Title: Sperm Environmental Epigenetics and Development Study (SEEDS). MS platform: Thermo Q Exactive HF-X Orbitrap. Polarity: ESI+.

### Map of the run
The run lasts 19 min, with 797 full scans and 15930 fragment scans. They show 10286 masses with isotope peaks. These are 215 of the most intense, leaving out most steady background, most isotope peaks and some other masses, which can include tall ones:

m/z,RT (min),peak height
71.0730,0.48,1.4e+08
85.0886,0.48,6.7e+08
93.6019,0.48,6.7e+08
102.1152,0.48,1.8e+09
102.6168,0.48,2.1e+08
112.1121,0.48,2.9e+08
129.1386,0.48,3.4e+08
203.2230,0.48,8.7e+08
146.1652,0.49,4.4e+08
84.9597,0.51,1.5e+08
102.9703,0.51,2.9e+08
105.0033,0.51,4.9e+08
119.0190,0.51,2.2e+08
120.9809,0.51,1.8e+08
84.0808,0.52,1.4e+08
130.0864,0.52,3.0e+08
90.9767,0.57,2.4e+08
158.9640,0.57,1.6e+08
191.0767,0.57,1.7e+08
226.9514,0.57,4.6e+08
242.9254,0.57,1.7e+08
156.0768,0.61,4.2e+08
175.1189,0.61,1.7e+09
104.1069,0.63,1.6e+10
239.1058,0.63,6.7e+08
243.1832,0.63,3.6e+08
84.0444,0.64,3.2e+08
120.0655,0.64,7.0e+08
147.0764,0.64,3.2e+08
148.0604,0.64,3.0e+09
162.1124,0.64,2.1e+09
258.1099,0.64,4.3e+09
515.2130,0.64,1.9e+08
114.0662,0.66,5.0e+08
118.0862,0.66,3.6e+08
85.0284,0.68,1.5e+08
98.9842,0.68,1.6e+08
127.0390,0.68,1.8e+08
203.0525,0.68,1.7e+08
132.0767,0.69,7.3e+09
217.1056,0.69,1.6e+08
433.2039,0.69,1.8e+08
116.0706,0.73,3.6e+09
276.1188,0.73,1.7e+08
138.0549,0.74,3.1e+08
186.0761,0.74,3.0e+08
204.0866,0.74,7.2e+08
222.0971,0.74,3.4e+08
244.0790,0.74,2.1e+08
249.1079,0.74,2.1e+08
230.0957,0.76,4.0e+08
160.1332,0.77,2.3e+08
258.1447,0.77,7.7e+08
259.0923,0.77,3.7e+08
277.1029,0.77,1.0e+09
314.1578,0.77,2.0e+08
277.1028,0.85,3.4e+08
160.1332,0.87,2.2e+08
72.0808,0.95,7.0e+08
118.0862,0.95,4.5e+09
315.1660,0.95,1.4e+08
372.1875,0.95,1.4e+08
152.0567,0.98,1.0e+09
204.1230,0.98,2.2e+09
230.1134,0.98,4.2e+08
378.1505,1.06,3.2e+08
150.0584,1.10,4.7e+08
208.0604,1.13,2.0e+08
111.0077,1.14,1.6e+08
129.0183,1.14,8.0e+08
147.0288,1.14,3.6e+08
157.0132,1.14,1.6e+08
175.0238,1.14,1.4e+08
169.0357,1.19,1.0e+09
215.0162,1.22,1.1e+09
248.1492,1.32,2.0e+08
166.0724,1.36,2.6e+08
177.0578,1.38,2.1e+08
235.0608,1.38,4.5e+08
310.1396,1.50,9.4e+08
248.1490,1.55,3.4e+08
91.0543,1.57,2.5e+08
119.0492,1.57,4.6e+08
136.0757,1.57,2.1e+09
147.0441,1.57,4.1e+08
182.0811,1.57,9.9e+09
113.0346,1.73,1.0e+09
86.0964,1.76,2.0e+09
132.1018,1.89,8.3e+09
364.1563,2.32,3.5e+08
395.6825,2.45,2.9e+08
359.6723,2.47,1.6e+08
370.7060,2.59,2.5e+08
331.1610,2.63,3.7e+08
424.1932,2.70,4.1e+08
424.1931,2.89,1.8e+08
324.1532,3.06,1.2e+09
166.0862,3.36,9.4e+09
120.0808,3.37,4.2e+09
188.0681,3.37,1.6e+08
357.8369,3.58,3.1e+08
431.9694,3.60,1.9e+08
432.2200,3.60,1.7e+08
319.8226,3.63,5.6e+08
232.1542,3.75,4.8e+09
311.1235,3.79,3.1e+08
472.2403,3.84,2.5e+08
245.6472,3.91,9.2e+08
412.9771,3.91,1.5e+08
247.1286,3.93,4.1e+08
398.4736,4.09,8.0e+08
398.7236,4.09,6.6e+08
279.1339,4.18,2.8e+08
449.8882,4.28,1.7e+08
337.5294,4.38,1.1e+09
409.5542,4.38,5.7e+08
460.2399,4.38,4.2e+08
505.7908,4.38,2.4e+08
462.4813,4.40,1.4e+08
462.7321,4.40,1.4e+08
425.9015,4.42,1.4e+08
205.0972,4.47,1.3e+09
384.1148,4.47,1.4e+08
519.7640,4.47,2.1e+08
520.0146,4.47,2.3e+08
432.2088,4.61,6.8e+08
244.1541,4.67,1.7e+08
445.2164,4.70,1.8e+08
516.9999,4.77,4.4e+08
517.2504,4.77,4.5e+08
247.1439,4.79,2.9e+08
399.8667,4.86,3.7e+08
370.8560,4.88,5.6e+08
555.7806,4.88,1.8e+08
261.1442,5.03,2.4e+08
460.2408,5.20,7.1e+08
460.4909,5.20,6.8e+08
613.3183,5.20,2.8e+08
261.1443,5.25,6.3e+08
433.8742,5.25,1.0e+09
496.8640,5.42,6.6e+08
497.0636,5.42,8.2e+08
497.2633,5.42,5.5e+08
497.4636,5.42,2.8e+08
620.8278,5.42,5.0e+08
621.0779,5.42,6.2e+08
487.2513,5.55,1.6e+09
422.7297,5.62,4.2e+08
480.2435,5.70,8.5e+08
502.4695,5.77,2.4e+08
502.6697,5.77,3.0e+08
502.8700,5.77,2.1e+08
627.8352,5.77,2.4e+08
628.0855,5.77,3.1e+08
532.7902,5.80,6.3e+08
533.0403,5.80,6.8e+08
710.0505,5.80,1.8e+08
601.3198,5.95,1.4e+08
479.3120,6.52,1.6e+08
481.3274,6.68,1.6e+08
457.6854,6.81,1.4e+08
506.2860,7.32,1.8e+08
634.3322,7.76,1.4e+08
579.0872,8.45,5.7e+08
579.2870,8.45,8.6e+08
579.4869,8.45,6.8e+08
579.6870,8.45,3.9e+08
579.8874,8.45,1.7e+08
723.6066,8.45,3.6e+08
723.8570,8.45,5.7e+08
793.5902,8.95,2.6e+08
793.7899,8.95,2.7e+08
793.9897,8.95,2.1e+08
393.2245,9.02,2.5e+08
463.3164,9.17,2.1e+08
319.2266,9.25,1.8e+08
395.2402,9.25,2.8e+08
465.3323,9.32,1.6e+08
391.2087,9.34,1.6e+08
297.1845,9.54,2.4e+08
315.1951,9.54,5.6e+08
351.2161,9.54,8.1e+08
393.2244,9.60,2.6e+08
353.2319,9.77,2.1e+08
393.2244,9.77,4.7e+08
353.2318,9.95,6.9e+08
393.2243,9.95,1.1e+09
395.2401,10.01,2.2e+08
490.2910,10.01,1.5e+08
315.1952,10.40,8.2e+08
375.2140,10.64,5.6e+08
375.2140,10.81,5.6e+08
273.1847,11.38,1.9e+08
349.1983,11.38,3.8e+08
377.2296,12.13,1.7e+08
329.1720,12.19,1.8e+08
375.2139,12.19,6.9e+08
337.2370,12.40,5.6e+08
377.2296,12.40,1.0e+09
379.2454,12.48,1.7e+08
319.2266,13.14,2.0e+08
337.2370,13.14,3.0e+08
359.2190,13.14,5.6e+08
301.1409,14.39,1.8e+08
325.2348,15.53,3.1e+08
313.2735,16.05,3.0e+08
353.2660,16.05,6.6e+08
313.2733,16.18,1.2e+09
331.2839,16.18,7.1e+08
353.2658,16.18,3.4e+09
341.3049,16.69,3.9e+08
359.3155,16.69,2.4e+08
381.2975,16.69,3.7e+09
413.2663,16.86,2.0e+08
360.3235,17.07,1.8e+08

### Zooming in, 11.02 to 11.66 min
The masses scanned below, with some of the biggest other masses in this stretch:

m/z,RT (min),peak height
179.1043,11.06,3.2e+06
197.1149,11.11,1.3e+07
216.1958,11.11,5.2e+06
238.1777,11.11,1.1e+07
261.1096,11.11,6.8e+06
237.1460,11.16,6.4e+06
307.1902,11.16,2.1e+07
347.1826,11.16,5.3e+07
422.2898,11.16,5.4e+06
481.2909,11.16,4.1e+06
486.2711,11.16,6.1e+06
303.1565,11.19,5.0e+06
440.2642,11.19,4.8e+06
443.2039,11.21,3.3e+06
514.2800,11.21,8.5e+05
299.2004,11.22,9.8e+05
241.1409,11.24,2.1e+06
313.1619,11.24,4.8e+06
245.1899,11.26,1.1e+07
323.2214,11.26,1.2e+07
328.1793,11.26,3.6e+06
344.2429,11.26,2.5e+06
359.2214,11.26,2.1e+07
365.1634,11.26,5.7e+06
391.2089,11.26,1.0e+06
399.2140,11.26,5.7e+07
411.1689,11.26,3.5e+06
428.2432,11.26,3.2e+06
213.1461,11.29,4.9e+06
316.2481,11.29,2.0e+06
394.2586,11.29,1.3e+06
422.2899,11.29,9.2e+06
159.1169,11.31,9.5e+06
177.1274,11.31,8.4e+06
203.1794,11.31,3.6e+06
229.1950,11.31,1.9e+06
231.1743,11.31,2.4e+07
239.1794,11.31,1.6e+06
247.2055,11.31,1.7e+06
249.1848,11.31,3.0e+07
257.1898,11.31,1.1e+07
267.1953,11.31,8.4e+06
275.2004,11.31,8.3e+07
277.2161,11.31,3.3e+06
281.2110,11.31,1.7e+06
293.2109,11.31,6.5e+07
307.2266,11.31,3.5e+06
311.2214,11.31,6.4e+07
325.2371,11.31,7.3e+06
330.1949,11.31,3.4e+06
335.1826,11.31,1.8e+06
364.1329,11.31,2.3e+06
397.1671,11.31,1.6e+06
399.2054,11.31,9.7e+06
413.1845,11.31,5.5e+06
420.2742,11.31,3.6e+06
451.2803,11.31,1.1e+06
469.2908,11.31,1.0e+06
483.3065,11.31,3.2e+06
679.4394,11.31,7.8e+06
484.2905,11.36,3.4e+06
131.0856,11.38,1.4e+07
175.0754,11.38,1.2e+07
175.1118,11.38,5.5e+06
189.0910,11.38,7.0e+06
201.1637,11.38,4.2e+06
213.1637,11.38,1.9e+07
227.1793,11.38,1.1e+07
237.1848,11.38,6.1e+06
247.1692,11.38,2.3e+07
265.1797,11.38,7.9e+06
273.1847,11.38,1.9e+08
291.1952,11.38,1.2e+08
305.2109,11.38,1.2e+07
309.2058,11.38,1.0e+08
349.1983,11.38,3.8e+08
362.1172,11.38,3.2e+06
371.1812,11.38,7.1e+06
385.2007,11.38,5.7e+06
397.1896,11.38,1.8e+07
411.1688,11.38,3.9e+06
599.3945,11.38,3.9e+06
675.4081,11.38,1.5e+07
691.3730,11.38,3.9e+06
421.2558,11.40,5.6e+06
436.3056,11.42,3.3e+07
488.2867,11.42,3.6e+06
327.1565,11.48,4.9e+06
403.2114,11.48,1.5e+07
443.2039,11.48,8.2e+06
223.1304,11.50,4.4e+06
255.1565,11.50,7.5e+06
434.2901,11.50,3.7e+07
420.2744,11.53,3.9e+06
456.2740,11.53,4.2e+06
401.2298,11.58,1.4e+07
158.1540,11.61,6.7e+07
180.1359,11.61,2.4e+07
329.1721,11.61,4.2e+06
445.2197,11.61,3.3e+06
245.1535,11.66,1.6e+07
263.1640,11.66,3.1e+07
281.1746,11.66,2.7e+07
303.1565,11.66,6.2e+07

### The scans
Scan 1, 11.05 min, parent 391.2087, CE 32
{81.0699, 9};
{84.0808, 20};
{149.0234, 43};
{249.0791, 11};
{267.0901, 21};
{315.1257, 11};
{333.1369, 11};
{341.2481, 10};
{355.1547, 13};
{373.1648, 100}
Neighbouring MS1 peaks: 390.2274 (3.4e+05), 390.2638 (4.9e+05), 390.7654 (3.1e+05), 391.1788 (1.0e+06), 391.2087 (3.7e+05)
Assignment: Fragments with one fitting formula: 84.0808 C5H10N+, 81.0699 C6H9+. Possible markers: 84.0808 (lysine or pipecolate immonium). The spectrum may be mixed.

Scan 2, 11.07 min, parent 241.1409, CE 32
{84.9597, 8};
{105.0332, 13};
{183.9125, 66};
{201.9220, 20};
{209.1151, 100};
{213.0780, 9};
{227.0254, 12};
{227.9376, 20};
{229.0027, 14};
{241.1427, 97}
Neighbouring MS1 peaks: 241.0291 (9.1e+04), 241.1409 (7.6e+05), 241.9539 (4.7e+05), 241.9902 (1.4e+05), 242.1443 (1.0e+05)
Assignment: Tentative composition C11H22NaO4+. This scan alone may not settle the call.

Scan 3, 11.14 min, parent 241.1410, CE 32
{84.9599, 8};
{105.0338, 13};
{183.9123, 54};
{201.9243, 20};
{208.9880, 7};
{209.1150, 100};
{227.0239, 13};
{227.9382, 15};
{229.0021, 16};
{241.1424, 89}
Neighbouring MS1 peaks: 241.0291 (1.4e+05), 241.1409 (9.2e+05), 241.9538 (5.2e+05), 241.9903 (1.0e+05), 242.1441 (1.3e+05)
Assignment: Tentative composition C11H22NaO4+. This scan alone may not settle the call.

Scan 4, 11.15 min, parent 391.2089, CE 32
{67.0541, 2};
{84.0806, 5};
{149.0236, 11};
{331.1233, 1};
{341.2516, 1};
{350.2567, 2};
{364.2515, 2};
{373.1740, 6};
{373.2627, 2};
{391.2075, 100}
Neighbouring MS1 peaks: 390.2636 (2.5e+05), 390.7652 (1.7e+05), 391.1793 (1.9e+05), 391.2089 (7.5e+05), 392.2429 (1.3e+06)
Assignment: Fragments with one fitting formula: 84.0806 C5H10N+, 67.0541 C5H7+. Possible markers: 84.0806 (lysine or pipecolate immonium).

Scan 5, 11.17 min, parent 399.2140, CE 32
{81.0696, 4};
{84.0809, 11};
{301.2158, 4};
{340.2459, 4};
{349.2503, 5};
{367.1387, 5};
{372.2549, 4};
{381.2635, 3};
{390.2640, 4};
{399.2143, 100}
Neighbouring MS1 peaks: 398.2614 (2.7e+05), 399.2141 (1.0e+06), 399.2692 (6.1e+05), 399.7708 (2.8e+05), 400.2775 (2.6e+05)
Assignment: Fragments with one fitting formula: 84.0809 C5H10N+, 81.0696 C6H9+. Possible markers: 84.0809 (lysine or pipecolate immonium). The spectrum may be mixed.

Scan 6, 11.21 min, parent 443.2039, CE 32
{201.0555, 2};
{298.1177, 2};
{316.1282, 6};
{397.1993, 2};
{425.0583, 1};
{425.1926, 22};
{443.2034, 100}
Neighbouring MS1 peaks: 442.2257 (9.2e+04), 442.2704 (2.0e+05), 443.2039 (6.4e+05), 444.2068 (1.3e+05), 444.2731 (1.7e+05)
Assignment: Tentative composition C23H32NaO7+. Estimated probability 0.76.
Assigned peaks:
- 201.0555 C12H9O3+
- 316.1282 C16H21NaO5+•
- 397.1993 C22H30NaO5+ (CH2O2 lost)
- 425.1926 C23H30NaO6+ (H2O lost)
- 443.2034 C23H32NaO7+ precursor
Structure candidates for C23H32O7 [M+Na]+, most likely first:
- O=C(O)C1(CCCCCc2cc(O)c(CCCCC3(C(=O)O)CC3)c(O)c2O)CC1: 0.10
- O=C(O)C1(CCCCCc2c(O)cc(CCCCC3(C(=O)O)CC3)c(O)c2O)CC1: 0.10
- O=C(O)C1(CCCCCc2c(O)c(O)cc(CCCCC3(C(=O)O)CC3)c2O)CC1: 0.09
- O=C(O)C1(CCCCCc2c(O)c(O)cc(O)c2CCCCC2(C(=O)O)CC2)CC1: 0.09
- O=C(O)C1(CCCCCc2c(CCCCC3(C(=O)O)CC3)cc(O)c(O)c2O)CC1: 0.08
- none of these: 0.54

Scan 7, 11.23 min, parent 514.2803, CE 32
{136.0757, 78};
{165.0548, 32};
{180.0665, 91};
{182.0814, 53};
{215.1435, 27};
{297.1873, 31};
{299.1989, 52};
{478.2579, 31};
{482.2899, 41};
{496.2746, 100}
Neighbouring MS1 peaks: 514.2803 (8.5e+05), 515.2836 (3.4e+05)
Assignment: Tentative composition C29H40NO7+. Estimated probability 0.61.
Assigned peaks:
- 136.0757 C8H10NO+
- 165.0548 C9H9O3+
- 180.0665 C9H10NO3+
- 182.0814 C9H12NO3+
- 215.1435 C15H19O+
- 478.2579 C29H36NO5+ (2 H2O lost)

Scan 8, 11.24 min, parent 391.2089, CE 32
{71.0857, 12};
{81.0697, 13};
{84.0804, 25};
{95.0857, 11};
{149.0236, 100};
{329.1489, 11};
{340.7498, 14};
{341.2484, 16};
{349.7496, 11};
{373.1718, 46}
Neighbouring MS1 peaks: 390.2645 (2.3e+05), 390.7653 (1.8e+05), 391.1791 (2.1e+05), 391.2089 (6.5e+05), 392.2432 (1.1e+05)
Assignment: Fragments with one fitting formula: 95.0857 C7H11+, 84.0804 C5H10N+, 81.0697 C6H9+, 71.0857 C5H11+. Possible markers: 84.0804 (lysine or pipecolate immonium).

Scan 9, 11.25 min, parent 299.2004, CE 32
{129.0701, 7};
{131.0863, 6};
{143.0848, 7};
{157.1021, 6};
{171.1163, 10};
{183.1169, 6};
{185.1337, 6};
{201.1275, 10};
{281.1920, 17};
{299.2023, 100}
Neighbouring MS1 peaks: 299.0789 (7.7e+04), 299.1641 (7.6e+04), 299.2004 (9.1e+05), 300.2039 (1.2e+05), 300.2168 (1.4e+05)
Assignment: The ion is C20H27O2+. Estimated probability 1.00.
Assigned peaks:
- 129.0701 C10H9+ (C10H18O2 lost)
- 131.0863 C10H11+ (C10H16O2 lost)
- 143.0848 C11H11+ (C9H16O2 lost)
- 157.1021 C12H13+ (C8H14O2 lost)
- 171.1163 C13H15+ (C7H12O2 lost)
- 183.1169 C14H15+ (C6H12O2 lost)
- 201.1275 C14H17O+ (C6H10O lost)
- 299.2023 C20H27O2+ precursor
Structure candidates for C20H30O4 [M+H-2H2O]+, most likely first:
- Prostaglandin J2, CCCCCC(O)C=CC1C(=O)C=CC1CC=CCCCC(=O)O: 0.12
- none of these: 0.88

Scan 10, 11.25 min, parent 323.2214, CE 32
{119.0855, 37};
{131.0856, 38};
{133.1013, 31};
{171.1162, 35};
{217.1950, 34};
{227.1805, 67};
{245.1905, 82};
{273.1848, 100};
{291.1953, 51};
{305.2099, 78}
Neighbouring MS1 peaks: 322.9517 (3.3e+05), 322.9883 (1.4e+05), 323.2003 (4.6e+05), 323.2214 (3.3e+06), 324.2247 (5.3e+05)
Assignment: The ion is C19H31O4+. Estimated probability 1.00.
Assigned peaks:
- 119.0855 C9H11+
- 131.0856 C10H11+ (C9H20O4 lost)
- 133.1013 C10H13+ (C9H18O4 lost)
- 171.1162 C13H15+
- 217.1950 C16H25+ (C3H6O4 lost)
- 227.1805 C17H23+
- 245.1905 C17H25O+ (C2H6O3 lost)
- 273.1848 C18H25O2+
- 291.1953 C18H27O3+ (CH4O lost)

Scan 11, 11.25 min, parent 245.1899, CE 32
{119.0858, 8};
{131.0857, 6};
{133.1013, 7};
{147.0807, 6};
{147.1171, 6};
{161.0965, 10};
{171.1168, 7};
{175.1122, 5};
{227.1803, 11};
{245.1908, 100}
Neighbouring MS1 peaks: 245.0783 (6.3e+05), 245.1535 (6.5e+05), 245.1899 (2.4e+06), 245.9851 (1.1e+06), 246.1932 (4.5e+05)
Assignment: Elutes with scan 10, which has this ion among its fragments, so it may be a piece formed before the scan. From this scan alone: The ion is C17H25O+. Estimated probability 1.00.
Assigned peaks:
- 119.0858 C9H11+ (C8H14O lost)
- 131.0857 C10H11+ (C7H14O lost)
- 133.1013 C10H13+ (C7H12O lost)
- 147.0807 C10H11O+ (C7H14 lost)
- 147.1171 C11H15+ (C6H10O lost)
- 161.0965 C11H13O+ (C6H12 lost)
- 171.1168 C13H15+ (C4H10O lost)
- 175.1122 C12H15O+ (C5H10 lost)
- 227.1803 C17H23+ (H2O lost)
- 245.1908 C17H25O+ precursor

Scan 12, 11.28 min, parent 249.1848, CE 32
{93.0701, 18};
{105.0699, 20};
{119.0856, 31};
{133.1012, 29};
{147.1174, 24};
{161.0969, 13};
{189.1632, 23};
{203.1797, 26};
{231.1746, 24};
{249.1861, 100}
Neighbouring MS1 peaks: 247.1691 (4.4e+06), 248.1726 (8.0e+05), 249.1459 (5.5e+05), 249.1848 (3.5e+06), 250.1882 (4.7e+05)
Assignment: The ion is C16H25O2+. Estimated probability 1.00.
Assigned peaks:
- 93.0701 C7H9+ (C9H16O2 lost)
- 105.0699 C8H9+ (C8H16O2 lost)
- 119.0856 C9H11+ (C7H14O2 lost)
- 133.1012 C10H13+ (C6H12O2 lost)
- 147.1174 C11H15+ (C5H10O2 lost)
- 161.0969 C11H13O+ (C5H12O lost)
- 189.1632 C14H21+ (C2H4O2 lost)
- 203.1797 C15H23+ (CH2O2 lost)
- 231.1746 C16H23O+ (H2O lost)
- 249.1861 C16H25O2+ precursor

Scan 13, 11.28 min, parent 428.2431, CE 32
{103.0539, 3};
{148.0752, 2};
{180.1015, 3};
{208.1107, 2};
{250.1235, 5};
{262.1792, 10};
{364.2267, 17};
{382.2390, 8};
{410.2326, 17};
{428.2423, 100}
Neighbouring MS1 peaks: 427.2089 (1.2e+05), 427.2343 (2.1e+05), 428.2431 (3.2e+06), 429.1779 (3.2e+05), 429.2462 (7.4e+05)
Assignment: Likely formula C25H33NO5 ([M+H]+, ion C25H34NO5+). Estimated probability 0.82.
Assigned peaks:
- 103.0539 C8H7+
- 148.0752 C9H10NO+
- 180.1015 C10H14NO2+
- 250.1235 C17H16NO+ (C8H18O4 lost)
- 364.2267 C24H30NO2+ (CH2O2 + H2O lost)
- 382.2390 C24H32NO3+ (CH2O2 lost)
- 410.2326 C25H32NO4+ (H2O lost)
- 428.2423 C25H34NO5+ precursor

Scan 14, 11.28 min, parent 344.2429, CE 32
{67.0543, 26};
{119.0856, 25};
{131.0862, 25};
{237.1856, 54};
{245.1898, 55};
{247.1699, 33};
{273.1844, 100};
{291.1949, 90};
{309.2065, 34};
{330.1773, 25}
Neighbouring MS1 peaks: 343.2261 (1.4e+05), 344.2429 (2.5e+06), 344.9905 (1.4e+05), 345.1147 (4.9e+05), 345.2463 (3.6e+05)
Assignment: Likely formula C18H30O5 ([M+NH4]+, ion C18H34NO5+). Estimated probability 0.97. Class: Fatty Acyls.
Assigned peaks:
- 67.0543 C5H7+
- 119.0856 C9H11+
- 131.0862 C10H11+
- 237.1856 C15H25O2+ (C3H9NO3 lost)
- 245.1898 C17H25O+
- 247.1699 C16H23O2+
- 273.1844 C18H25O2+
- 291.1949 C18H27O3+ (2 H2O + NH3 lost)
- 309.2065 C18H29O4+ (H2O + NH3 lost)

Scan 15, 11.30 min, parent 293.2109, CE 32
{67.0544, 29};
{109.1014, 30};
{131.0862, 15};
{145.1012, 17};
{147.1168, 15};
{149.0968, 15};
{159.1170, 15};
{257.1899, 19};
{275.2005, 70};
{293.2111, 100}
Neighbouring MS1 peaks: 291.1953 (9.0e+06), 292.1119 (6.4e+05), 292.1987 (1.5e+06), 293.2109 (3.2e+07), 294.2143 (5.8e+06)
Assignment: The ion is C18H29O3+. Estimated probability 1.00.
Assigned peaks:
- 67.0544 C5H7+
- 109.1014 C8H13+ (C10H16O3 lost)
- 131.0862 C10H11+ (C8H18O3 lost)
- 145.1012 C11H13+ (C7H16O3 lost)
- 147.1168 C11H15+ (C7H14O3 lost)
- 149.0968 C10H13O+ (C8H16O2 lost)
- 159.1170 C12H15+ (C6H14O3 lost)
- 257.1899 C18H25O+ (2 H2O lost)
- 275.2005 C18H27O2+ (H2O lost)
- 293.2111 C18H29O3+ precursor

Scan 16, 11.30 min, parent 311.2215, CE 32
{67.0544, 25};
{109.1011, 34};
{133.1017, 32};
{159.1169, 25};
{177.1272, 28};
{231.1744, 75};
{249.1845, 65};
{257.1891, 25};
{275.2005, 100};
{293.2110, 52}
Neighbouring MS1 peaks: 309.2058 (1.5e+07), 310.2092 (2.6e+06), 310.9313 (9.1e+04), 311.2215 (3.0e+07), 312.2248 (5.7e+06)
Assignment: The ion is C18H31O4+. Estimated probability 0.99.
Assigned peaks:
- 67.0544 C5H7+
- 109.1011 C8H13+
- 133.1017 C10H13+ (C8H18O4 lost)
- 159.1169 C12H15+
- 177.1272 C12H17O+ (C6H14O3 lost)
- 231.1744 C16H23O+
- 249.1845 C16H25O2+ (C2H6O2 lost)
- 275.2005 C18H27O2+ (2 H2O lost)
- 293.2110 C18H29O3+ (H2O lost)

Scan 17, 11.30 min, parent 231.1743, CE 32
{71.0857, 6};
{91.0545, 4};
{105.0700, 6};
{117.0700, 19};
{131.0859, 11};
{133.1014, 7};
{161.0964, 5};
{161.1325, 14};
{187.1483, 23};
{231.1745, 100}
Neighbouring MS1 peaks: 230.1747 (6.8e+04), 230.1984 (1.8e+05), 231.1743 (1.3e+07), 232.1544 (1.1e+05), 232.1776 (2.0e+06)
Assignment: Comes out with scan 12, which has this ion among its fragments, so it may be a piece broken off in the ion source. From this scan alone: The ion is C16H23O+. Estimated probability 1.00.
Assigned peaks:
- 71.0857 C5H11+ (C11H12O lost)
- 91.0545 C7H7+ (C9H16O lost)
- 105.0700 C8H9+ (C8H14O lost)
- 117.0700 C9H9+ (C7H14O lost)
- 131.0859 C10H11+ (C6H12O lost)
- 133.1014 C10H13+ (C6H10O lost)
- 161.0964 C11H13O+ (C5H10 lost)
- 161.1325 C12H17+ (C4H6O lost)
- 187.1483 C14H19+ (C2H4O lost)
- 231.1745 C16H23O+ precursor

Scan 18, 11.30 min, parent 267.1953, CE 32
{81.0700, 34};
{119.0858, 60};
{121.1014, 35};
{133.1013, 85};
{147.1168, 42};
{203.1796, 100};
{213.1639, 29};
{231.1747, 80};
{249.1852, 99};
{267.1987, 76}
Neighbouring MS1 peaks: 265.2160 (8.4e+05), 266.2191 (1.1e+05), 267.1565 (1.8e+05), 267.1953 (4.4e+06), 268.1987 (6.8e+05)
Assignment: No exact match. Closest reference: 12,15-dihydroxy-7-methyl-8-oxabicyclo[11.3.0]hexadeca-2,10-dien-9-one, CC1CCCC=CC2CC(O)CC2C(O)C=CC(=O)O1 ([M+H-H2O]+ 263.1642), shifted by +4.0313 (+H4). Ion formula C16H27O3+. Suggests four more hydrogens. Treat the relationship as a lead only.
Assigned peaks:
- 81.0700 C6H9+ (C10H18O3 lost)
- 119.0858 C9H11+ (C7H16O3 lost)
- 121.1014 C9H13+ (C7H14O3 lost)
- 133.1013 C10H13+ (C6H14O3 lost)
- 147.1168 C11H15+ (C5H12O3 lost)
- 203.1796 C15H23+ (CH2O2 + H2O lost)
- 213.1639 C16H21+ (3 H2O lost)
- 231.1747 C16H23O+ (2 H2O lost)
- 249.1852 C16H25O2+ (H2O lost)
- 267.1987 C16H27O3+ precursor

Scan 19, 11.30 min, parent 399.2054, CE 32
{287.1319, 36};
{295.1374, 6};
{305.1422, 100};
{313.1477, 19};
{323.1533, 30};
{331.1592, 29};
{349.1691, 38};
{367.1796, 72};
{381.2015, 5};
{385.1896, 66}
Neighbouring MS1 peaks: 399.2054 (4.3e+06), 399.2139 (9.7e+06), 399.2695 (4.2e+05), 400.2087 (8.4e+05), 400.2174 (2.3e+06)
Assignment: Neutral losses: CH4O to 367.1796. Formula candidates: C17H37O6P2+ 0.48. The spectrum may be mixed.

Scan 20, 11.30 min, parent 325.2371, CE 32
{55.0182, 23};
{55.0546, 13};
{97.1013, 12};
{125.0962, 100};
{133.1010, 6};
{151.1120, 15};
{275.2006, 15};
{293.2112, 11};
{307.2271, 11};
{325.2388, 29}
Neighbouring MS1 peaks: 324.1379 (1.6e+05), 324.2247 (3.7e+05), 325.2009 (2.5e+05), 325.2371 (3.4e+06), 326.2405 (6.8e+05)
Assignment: A weak lead: FA 18:3;O2 methyl ester, C19H32O4, [M+H]+. Estimated probability 0.56.
Assigned peaks:
- 55.0182 C3H3O+
- 55.0546 C4H7+
- 97.1013 C7H13+
- 125.0962 C8H13O+
- 133.1010 C10H13+ (C9H20O4 lost)
- 151.1120 C10H15O+ (C9H18O3 lost)
- 275.2006 C18H27O2+
- 293.2112 C18H29O3+ (CH4O lost)
- 307.2271 C19H31O3+ (H2O lost)
- 325.2388 C19H33O4+ precursor

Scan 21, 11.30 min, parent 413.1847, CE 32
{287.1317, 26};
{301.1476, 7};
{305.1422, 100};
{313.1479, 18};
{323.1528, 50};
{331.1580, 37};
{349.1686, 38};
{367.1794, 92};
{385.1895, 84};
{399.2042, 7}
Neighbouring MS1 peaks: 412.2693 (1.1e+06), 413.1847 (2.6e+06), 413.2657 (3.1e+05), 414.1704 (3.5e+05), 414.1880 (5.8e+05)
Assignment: Neutral losses: CO to 385.1895, CH2O2 to 367.1794, CH2O2 + H2O to 349.1686. Formula candidates: C18H29N4O5S+ 0.21.

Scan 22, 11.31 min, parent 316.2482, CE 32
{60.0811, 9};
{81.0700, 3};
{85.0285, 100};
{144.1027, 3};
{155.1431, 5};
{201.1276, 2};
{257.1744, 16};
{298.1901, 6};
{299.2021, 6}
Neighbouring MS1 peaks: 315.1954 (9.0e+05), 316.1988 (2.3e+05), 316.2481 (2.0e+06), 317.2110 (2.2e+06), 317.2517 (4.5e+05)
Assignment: [M+H]+ of CAR 10:0, C17H33NO4; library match, given at the level the spectrum supports. Compound class: acylcarnitine.
Assigned peaks:
- 60.0811 C3H10N+
- 81.0700 C6H9+
- 85.0285 C4H5O2+
- 144.1027 C7H14NO2+ (C10H20O2 lost)
- 155.1431 C10H19O+ (C7H15NO3 lost)
- 257.1744 C14H25O4+ (C3H9N lost)

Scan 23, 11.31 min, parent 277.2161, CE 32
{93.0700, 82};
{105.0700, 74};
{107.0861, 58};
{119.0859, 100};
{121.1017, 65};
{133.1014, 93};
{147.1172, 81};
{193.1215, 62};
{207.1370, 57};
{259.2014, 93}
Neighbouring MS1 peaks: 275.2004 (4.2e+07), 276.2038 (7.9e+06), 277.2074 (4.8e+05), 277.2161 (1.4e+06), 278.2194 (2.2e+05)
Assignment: Fragments with one fitting formula: 147.1172 C11H15+, 133.1014 C10H13+, 121.1017 C9H13+, 119.0859 C9H11+, 107.0861 C8H11+, 105.0700 C8H9+, 93.0700 C7H9+.

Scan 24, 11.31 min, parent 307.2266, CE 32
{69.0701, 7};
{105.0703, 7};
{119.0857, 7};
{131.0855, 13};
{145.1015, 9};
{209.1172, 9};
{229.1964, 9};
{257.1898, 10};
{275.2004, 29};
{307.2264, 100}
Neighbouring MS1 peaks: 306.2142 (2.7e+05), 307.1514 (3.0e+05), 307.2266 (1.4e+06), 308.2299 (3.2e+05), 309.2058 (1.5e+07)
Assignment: Comes out with scan 20, and together they fit one molecule, C19H32O4, as [M+H]+ there and [M+H-H2O]+ here. The ion is then C19H31O3+.
Assigned peaks:
- 69.0701 C5H9+
- 105.0703 C8H9+
- 119.0857 C9H11+ (C10H20O3 lost)
- 131.0855 C10H11+ (C9H20O3 lost)
- 145.1015 C11H13+ (C8H18O3 lost)
- 209.1172 C12H17O3+ (C7H14 lost)
- 257.1898 C18H25O+
- 275.2004 C18H27O2+ (CH4O lost)
- 307.2264 C19H31O3+ precursor

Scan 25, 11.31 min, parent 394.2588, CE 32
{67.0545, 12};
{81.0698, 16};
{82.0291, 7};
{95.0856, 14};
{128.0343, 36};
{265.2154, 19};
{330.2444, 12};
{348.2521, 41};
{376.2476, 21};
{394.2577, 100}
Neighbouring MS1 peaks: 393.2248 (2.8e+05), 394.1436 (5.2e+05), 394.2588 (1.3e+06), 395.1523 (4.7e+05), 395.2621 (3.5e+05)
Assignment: Likely formula C22H35NO5 ([M+H]+, ion C22H36NO5+). Estimated probability 0.84.
Assigned peaks:
- 67.0545 C5H7+
- 81.0698 C6H9+
- 82.0291 C4H4NO+
- 95.0856 C7H11+
- 128.0343 C5H6NO3+
- 265.2154 C17H29O2+ (C5H7NO3 lost)
- 376.2476 C22H34NO4+ (H2O lost)
- 394.2577 C22H36NO5+ precursor

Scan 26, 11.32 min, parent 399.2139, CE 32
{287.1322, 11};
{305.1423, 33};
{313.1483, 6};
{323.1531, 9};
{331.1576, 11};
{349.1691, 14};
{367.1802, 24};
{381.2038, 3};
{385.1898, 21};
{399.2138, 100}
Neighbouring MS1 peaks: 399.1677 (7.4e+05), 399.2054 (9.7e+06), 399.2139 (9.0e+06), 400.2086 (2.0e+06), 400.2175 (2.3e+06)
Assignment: Tentative composition C22H32NaO5+. This scan alone may not settle the call. Some main peaks are unassigned, so the spectrum may be mixed. The spectrum may be mixed.

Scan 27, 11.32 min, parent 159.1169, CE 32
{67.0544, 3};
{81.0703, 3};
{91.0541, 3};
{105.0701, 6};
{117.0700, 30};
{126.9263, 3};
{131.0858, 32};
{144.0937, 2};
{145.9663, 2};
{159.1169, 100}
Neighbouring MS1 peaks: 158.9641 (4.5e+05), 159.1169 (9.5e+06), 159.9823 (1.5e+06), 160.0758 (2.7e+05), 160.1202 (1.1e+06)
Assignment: The ion is C12H15+. Estimated probability 1.00.
Assigned peaks:
- 67.0544 C5H7+ (C7H8 lost)
- 81.0703 C6H9+ (C6H6 lost)
- 91.0541 C7H7+ (C5H8 lost)
- 105.0701 C8H9+ (C4H6 lost)
- 117.0700 C9H9+ (C3H6 lost)
- 131.0858 C10H11+ (C2H4 lost)
- 159.1169 C12H15+ precursor

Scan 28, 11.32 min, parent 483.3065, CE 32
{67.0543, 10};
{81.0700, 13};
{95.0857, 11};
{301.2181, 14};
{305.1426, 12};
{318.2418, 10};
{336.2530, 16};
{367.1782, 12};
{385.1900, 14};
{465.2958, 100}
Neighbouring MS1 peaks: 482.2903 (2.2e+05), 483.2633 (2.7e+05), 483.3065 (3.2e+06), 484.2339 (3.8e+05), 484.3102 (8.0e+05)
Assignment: Tentative composition C25H43N2O7+. Estimated probability 0.58.
Assigned peaks:
- 67.0543 C5H7+
- 81.0700 C6H9+
- 95.0857 C7H11+
- 318.2418 C20H32NO2+ (C5H11NO5 lost)
- 336.2530 C20H34NO3+ (C5H9NO4 lost)
- 465.2958 C25H41N2O6+ (H2O lost)

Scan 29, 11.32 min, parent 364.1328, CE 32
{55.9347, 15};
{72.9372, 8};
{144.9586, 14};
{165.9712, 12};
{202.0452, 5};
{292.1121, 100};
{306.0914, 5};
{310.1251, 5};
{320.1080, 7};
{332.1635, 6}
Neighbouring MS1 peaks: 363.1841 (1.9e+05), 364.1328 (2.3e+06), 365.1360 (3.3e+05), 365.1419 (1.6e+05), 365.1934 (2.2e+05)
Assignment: Probably not a sample metabolite as such: iron adduct ion, FeC15H31NO3Cl+. Estimated probability 0.55.

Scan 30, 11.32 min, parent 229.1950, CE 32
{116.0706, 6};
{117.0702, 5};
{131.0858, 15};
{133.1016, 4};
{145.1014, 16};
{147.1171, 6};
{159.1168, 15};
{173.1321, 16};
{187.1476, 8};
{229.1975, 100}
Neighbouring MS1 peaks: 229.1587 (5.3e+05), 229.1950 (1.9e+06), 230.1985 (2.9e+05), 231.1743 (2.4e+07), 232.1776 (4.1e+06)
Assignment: Neutral losses: C3H6 to 187.1476, C4H8 to 173.1321. Fragments with one fitting formula: 173.1321 C13H17+, 159.1168 C12H15+, 147.1171 C11H15+, 145.1014 C11H13+, 133.1016 C10H13+, 131.0858 C10H11+, 117.0702 C9H9+.

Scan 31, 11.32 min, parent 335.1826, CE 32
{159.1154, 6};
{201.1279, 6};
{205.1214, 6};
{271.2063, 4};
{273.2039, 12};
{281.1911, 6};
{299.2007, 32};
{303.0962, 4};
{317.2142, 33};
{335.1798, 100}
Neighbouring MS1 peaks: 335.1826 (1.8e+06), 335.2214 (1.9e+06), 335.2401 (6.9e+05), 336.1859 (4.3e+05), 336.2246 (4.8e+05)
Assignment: Unknown. The spectrum may be mixed.

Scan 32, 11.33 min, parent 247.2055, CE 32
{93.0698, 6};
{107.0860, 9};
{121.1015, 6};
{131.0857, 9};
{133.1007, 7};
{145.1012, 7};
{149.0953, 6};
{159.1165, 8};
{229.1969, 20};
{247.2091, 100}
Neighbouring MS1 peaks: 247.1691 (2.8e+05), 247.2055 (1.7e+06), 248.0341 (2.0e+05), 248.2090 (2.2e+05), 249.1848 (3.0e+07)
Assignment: Fragments with one fitting formula: 159.1165 C12H15+, 145.1012 C11H13+, 133.1007 C10H13+, 131.0857 C10H11+, 121.1015 C9H13+, 107.0860 C8H11+, 93.0698 C7H9+.

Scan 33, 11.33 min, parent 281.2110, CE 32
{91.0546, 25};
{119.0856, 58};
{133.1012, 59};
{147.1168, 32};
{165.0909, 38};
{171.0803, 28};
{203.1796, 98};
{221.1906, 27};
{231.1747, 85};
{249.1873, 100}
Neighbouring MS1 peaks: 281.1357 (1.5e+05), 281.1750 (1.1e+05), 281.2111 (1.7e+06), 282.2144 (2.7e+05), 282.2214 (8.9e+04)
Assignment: The ion is C17H29O3+. Estimated probability 1.00.
Assigned peaks:
- 91.0546 C7H7+ (C10H22O3 lost)
- 119.0856 C9H11+ (C8H18O3 lost)
- 133.1012 C10H13+ (C7H16O3 lost)
- 147.1168 C11H15+ (C6H14O3 lost)
- 165.0909 C10H13O2+ (C7H16O lost)
- 203.1796 C15H23+ (C2H6O3 lost)
- 221.1906 C15H25O+ (C2H4O2 lost)
- 231.1747 C16H23O+

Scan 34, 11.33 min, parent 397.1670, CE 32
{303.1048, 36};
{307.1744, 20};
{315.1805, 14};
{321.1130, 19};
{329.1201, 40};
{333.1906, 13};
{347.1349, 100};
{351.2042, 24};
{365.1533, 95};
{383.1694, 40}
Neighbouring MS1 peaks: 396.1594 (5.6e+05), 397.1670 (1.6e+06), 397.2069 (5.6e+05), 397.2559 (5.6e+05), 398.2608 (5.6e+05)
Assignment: Not annotated.

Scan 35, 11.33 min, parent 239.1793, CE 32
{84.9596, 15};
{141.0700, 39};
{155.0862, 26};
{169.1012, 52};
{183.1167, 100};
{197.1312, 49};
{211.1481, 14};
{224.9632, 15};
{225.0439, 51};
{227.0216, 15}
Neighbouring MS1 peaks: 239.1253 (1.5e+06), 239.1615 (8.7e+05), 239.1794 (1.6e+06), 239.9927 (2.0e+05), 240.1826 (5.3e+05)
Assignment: The ion is C18H23+. Estimated probability 0.98.
Assigned peaks:
- 141.0700 C11H9+ (C7H14 lost)
- 155.0862 C12H11+ (C6H12 lost)
- 169.1012 C13H13+ (C5H10 lost)
- 183.1167 C14H15+ (C4H8 lost)
- 211.1481 C16H19+ (C2H4 lost)

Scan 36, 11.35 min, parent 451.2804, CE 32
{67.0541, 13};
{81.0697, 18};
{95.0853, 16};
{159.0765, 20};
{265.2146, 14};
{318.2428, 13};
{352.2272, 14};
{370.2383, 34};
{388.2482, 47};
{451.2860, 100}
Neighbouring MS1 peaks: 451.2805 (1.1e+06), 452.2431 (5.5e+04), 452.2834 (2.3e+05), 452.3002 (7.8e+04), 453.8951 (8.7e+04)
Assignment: Formula candidates: C24H39N2O6+ 0.88. Top candidate: [M+H]+ of C24H38N2O6. Under C24H39N2O6+: assigned product ions: 388.2482 C23H34NO4+, 370.2383 C23H32NO3+, 352.2272 C23H30NO2+, 318.2428 C20H32NO2+, 159.0765 C6H11N2O3+, 95.0853 C7H11+, 81.0697 C6H9+, 67.0541 C5H7+.

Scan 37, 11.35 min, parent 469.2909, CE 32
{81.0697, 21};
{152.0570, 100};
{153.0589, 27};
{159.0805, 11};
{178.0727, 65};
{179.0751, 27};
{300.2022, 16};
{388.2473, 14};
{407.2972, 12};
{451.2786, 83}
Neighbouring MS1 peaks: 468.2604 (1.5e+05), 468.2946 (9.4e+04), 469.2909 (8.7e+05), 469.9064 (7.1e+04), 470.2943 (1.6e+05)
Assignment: Tentative composition C24H41N2O7+. This ion alone may not settle the call.

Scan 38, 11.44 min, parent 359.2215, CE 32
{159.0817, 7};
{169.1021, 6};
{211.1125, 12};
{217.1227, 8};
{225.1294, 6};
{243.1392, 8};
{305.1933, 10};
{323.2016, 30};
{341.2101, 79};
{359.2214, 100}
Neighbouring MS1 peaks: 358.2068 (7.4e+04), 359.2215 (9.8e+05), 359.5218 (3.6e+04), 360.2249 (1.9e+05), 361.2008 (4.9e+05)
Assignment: The ion is C22H31O4+. Estimated probability 1.00.
Assigned peaks:
- 169.1021 C13H13+ (C9H18O4 lost)
- 211.1125 C15H15O+ (C7H16O3 lost)
- 217.1227 C14H17O2+ (C8H14O2 lost)
- 323.2016 C22H27O2+ (2 H2O lost)
- 341.2101 C22H29O3+ (H2O lost)
- 359.2214 C22H31O4+ precursor

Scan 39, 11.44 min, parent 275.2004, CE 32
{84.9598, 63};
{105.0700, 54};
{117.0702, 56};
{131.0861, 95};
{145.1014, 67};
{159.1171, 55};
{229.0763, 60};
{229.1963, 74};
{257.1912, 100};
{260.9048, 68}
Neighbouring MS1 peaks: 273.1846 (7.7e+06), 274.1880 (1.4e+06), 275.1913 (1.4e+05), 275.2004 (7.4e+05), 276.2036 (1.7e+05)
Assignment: Elutes with scan 15, and the two masses fit one molecule, C18H28O3, as [M+H]+ there and [M+H-H2O]+ here. From this scan alone: Neutral losses: H2O to 257.1912, CH2O2 to 229.1963. Fragments with one fitting formula: 159.1171 C12H15+, 145.1014 C11H13+, 131.0861 C10H11+, 117.0702 C9H9+, 105.0700 C8H9+.

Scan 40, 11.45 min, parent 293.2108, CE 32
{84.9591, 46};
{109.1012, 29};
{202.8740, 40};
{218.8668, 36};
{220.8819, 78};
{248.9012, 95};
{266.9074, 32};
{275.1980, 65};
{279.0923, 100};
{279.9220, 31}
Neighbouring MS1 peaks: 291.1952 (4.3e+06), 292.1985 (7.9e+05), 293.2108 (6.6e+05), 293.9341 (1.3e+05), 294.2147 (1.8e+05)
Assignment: Elutes with scan 16, and together they fit one molecule, C18H30O4, as [M+H]+ there and [M+H-H2O]+ here. The ion is then C18H29O3+.

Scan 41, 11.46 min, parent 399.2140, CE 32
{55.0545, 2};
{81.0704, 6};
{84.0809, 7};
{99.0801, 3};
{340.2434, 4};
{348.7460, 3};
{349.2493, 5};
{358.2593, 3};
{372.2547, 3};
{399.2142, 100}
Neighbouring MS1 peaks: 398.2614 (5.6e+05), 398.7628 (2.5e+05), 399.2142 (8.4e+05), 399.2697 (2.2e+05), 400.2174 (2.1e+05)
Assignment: Fragments with one fitting formula: 99.0801 C6H11O+, 84.0809 C5H10N+, 81.0704 C6H9+, 55.0545 C4H7+. Possible markers: 84.0809 (lysine or pipecolate immonium).

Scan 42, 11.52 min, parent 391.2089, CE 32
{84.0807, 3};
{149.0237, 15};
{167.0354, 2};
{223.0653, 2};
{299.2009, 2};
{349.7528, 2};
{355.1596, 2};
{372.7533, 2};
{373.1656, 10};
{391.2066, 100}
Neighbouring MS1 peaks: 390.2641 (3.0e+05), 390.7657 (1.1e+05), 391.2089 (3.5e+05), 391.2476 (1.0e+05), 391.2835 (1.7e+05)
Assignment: Fragments with one fitting formula: 84.0807 C5H10N+. Possible markers: 84.0807 (lysine or pipecolate immonium). The spectrum may be mixed.

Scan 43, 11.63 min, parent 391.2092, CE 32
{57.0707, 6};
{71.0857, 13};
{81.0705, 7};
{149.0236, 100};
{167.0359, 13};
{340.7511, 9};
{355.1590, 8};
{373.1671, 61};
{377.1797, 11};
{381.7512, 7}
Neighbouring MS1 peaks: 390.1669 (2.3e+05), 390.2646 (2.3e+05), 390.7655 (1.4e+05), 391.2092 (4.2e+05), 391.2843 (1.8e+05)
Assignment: Fragments with one fitting formula: 81.0705 C6H9+, 71.0857 C5H11+. The spectrum may be mixed.

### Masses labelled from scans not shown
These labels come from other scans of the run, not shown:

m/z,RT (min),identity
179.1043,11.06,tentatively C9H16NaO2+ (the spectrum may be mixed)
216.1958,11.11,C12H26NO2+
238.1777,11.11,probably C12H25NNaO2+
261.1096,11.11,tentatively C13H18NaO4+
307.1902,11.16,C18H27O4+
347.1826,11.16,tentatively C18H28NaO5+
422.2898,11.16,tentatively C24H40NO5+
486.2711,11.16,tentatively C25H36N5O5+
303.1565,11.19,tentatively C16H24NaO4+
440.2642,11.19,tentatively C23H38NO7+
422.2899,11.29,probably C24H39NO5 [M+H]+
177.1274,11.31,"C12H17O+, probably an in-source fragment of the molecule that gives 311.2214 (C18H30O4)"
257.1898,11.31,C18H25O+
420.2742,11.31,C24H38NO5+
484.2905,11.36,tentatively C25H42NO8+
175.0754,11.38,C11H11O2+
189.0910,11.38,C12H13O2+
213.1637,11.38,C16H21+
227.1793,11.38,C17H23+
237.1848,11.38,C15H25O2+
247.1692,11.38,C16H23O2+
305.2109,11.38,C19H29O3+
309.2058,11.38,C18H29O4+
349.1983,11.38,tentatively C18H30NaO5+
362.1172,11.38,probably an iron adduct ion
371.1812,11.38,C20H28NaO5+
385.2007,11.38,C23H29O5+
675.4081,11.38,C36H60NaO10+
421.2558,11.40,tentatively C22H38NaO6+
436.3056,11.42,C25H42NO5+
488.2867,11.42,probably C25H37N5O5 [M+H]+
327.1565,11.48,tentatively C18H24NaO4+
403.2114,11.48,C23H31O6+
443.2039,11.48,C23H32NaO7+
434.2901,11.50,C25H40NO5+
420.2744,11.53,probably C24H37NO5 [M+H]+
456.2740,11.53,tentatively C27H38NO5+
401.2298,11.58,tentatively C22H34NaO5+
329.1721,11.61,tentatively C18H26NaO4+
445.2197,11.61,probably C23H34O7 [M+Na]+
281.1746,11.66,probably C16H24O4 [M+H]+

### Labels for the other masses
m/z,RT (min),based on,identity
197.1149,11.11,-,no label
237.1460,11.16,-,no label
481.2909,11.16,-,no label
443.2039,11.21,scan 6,tentatively C23H32NaO7+
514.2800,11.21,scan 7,tentatively C29H40NO7+
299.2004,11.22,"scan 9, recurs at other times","C20H27O2+ (perhaps background, or a peak's tail)"
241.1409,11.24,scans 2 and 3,tentatively C11H22NaO4+
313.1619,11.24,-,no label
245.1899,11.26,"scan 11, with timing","C17H25O+, probably an in-source fragment of the molecule that gives 323.2214 (C19H31O4+)"
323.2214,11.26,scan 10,C19H31O4+
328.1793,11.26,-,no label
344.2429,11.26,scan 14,probably C18H30O5 [M+NH4]+
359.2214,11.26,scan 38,C22H31O4+
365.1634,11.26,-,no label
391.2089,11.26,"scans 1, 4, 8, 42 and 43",no label
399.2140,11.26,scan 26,tentatively C22H32NaO5+ (the spectrum may be mixed)
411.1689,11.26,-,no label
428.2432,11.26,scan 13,probably C25H33NO5 [M+H]+
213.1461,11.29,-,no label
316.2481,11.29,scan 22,"putatively CAR 10:0, C17H33NO4 [M+H]+"
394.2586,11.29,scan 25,probably C22H35NO5 [M+H]+
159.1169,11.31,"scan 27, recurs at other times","C12H15+ (perhaps background, or a peak's tail)"
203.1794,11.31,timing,probably an in-source fragment of the molecule that gives 267.1953 (C16H26O3)
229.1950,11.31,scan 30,no label
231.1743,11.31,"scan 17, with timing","C16H23O+, probably an in-source fragment of the molecule that gives 311.2214 (C18H30O4)"
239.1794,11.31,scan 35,C18H23+
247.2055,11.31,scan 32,no label
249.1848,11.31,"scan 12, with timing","C16H25O2+, probably an in-source fragment of the molecule that gives 311.2214 (C18H30O4)"
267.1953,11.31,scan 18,"C16H27O3+, which with 203.1794 fits [M+H]+ of C16H26O3"
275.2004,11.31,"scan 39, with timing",probably [M+H-2H2O]+ of the molecule that gives 311.2214 (C18H30O4)
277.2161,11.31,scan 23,no label
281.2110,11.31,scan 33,C17H29O3+
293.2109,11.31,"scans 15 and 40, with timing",probably [M+H-H2O]+ of the molecule that gives 311.2214 (C18H30O4)
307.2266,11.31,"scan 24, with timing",probably [M+H-H2O]+ of the molecule that gives 325.2371 (tentatively FA 18:3;O2 methyl ester)
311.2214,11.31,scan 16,"C18H31O4+, which with 293.2109, 275.2004, 177.1274, 231.1743 and 249.1848 fits [M+H]+ of C18H30O4"
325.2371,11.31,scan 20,"tentatively FA 18:3;O2 methyl ester, C19H32O4 [M+H]+"
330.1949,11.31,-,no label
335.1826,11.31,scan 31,no label
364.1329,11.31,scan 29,probably an iron adduct ion
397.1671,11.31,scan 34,no label
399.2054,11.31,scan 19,no label
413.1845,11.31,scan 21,no label
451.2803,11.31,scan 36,no label
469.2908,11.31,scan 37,tentatively C24H41N2O7+
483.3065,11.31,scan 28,tentatively C25H43N2O7+
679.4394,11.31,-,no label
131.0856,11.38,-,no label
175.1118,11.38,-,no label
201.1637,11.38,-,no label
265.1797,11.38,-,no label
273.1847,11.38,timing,probably [M+H-2H2O]+ of the molecule that gives 309.2058 (C18H28O4)
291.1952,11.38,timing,probably [M+H-H2O]+ of the molecule that gives 309.2058 (C18H28O4)
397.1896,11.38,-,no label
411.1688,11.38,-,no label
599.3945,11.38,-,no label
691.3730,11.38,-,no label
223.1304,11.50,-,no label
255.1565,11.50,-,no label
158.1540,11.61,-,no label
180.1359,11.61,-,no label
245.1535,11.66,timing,probably [M+H-2H2O]+ of the molecule that gives 281.1746 (C16H24O4)
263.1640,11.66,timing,probably [M+H-H2O]+ of the molecule that gives 281.1746 (C16H24O4)
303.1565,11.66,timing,probably [M+Na]+ of the molecule that gives 281.1746 (C16H24O4)

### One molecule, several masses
- At 11.31 min, 2 masses probably come from one molecule, tentatively FA 18:3;O2 methyl ester (C19H32O4): 325.2371 [M+H]+ and 307.2266 [M+H-H2O]+.
- At 11.31 min, 6 masses probably come from one molecule, C18H30O4: 311.2214 [M+H]+, 293.2109 [M+H-H2O]+, 275.2004 [M+H-2H2O]+, 177.1274 fragment, 231.1743 fragment and 249.1848 fragment.
- At 11.31 min, 2 masses probably come from one molecule, C16H26O3: 267.1953 [M+H]+ and 203.1794 fragment.
- At 11.38 min, 3 masses probably come from one molecule, C18H28O4: 309.2058 [M+H]+, 291.1952 [M+H-H2O]+ and 273.1847 [M+H-2H2O]+.
- At 11.66 min, 4 masses probably come from one molecule, C16H24O4: 281.1746 [M+H]+, 303.1565 [M+Na]+, 263.1640 [M+H-H2O]+ and 245.1535 [M+H-2H2O]+.